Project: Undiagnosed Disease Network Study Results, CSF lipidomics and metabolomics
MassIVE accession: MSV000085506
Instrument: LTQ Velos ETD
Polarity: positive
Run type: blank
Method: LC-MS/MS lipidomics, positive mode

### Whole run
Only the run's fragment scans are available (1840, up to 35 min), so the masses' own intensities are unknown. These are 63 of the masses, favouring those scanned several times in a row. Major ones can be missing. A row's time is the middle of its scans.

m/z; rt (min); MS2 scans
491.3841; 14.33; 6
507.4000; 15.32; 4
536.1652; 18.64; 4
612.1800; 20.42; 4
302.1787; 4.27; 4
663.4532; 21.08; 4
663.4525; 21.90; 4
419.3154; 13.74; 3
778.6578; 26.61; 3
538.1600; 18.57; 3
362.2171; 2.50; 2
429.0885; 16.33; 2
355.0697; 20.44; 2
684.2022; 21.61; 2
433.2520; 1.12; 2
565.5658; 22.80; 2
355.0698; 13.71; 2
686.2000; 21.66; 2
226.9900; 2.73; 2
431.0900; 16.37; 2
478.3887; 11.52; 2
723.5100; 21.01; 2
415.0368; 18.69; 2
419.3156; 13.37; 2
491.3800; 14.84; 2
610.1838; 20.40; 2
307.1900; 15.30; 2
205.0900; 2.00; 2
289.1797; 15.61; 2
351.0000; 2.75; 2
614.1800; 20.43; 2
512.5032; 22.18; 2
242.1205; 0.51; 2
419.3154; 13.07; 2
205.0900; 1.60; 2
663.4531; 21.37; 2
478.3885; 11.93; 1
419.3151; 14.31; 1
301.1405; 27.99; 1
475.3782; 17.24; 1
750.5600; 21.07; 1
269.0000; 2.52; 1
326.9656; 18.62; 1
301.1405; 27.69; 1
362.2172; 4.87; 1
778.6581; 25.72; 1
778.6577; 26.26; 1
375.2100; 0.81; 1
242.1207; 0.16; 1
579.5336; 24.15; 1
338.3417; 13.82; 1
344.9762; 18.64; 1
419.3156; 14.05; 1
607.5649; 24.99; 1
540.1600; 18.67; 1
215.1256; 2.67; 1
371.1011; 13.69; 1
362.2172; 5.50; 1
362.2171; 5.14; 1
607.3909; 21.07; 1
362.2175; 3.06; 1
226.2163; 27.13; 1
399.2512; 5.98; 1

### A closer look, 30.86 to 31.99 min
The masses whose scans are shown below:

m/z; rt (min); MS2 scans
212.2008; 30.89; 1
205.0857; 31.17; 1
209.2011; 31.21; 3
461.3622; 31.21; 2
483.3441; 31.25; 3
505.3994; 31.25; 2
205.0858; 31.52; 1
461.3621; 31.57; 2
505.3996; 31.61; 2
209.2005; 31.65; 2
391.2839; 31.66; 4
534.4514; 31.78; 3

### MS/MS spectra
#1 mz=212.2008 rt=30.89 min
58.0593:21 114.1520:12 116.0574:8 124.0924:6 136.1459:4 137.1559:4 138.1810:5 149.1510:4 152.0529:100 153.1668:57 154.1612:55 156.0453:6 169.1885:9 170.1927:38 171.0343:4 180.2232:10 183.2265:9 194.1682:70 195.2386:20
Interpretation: Tentative composition C13H26NO+. This scan alone may not settle the call. Much of the strong signal is not assigned to this ion.

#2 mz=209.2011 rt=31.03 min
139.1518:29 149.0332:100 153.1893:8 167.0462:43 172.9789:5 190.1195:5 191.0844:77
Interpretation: Likely siloxane background ion. This scan alone may not settle the call.

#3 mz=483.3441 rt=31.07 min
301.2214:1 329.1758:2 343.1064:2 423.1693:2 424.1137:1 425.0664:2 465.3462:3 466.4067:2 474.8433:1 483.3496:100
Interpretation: Tentative composition C29H48NaO4+. This ion alone may not settle the call.

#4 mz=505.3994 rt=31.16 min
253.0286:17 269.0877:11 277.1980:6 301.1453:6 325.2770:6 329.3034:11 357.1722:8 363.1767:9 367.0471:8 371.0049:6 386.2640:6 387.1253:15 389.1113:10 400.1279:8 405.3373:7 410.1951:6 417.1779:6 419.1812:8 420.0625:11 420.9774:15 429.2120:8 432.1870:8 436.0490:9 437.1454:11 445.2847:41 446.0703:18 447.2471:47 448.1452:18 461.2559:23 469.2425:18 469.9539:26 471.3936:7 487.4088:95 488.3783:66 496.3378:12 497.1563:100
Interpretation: Tentative composition C30H53N2O4+. Much of the strong signal is not assigned to this ion.

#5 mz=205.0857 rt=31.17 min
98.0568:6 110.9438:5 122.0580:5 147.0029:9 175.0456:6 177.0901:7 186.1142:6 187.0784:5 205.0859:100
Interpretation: Tentative composition C12H13O3+. This scan alone may not settle the call.

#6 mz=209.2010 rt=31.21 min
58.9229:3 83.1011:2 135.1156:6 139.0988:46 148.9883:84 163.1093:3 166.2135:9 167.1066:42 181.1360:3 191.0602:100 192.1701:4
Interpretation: Likely siloxane background ion. This scan alone may not settle the call.

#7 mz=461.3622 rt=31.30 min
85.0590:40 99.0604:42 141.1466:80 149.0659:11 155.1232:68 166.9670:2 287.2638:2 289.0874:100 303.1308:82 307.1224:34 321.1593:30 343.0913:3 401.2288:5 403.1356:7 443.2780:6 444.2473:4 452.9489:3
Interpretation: Tentative composition C29H49O4+. This ion alone may not settle the call. Much of the strong signal is not assigned to this ion.

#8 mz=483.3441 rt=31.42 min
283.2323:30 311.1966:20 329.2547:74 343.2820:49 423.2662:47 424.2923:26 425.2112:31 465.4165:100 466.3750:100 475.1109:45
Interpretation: Tentative composition C29H48NaO4+. This ion alone may not settle the call.

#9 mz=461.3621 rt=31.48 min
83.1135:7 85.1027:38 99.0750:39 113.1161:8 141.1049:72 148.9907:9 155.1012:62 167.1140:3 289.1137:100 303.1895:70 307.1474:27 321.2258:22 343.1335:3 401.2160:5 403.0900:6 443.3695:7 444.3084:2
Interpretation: Tentative composition C29H49O4+. This ion alone may not settle the call. Much of the strong signal is not assigned to this ion.

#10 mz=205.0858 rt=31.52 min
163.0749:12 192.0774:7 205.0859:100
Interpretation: Tentative composition C12H13O3+. This scan alone may not settle the call.
Fragment ions:
- 163.0749 = C10H11O2+ loss of C2H2O
- 205.0859 = C12H13O3+ (precursor)

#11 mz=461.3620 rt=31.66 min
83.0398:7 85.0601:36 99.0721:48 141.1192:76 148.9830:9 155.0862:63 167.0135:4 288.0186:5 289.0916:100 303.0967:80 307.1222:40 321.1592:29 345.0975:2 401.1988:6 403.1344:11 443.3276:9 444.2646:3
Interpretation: Tentative composition C29H49O4+. This ion alone may not settle the call. Much of the strong signal is not assigned to this ion.

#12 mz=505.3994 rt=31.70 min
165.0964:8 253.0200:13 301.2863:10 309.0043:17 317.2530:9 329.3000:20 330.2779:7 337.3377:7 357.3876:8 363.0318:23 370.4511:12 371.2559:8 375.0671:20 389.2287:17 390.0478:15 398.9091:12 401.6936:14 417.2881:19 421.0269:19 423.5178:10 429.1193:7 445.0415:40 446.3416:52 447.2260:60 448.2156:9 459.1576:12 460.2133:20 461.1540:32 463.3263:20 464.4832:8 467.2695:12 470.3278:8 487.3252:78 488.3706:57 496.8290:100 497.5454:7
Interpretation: Tentative composition C30H53N2O4+. This scan alone may not settle the call.

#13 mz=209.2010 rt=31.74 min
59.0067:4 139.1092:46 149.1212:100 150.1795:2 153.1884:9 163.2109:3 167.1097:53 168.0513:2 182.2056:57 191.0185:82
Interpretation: Tentative composition C13H25N2+. This scan alone may not settle the call. Much of the strong signal is not assigned to this ion.

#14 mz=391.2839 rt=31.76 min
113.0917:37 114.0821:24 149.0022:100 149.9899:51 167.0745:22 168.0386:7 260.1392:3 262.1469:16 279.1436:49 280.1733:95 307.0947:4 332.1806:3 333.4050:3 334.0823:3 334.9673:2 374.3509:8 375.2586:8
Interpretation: Tentative composition C24H39O4+. This scan alone may not settle the call. Much of the strong signal is not assigned to this ion.

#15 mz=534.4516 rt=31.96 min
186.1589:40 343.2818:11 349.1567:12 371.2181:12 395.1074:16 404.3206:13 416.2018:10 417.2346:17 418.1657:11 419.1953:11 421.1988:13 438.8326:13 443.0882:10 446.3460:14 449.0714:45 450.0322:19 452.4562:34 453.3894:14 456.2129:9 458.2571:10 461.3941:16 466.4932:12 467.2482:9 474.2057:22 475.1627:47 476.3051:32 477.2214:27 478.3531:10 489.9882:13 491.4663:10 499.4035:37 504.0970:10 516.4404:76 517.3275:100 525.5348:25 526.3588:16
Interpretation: Tentative composition C33H60NO4+.

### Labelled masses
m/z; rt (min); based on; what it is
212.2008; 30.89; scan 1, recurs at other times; tentatively C13H26NO+ (the spectrum may be mixed) (perhaps background, or a peak's tail)
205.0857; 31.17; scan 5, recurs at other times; tentatively C12H13O3+ (perhaps background, or a peak's tail)
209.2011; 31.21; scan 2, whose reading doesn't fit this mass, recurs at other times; unknown (perhaps background, or a peak's tail)
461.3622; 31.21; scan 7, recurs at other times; tentatively C29H49O4+ (the spectrum may be mixed) (perhaps background, or a peak's tail)
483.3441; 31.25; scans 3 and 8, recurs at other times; tentatively C29H48NaO4+ (perhaps background, or a peak's tail)
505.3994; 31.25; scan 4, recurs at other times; tentatively C30H53N2O4+ (the spectrum may be mixed) (perhaps background, or a peak's tail)
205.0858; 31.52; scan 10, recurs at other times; tentatively C12H13O3+ (perhaps background, or a peak's tail)
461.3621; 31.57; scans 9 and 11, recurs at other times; tentatively C29H49O4+ (the spectrum may be mixed) (perhaps background, or a peak's tail)
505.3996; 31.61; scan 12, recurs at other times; tentatively C30H53N2O4+ (perhaps background, or a peak's tail)
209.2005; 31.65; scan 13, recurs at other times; tentatively C13H25N2+ (the spectrum may be mixed) (perhaps background, or a peak's tail)
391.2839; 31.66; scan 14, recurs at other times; tentatively C24H39O4+ (the spectrum may be mixed) (perhaps background, or a peak's tail)
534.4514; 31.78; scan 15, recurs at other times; tentatively C33H60NO4+ (perhaps background, or a peak's tail)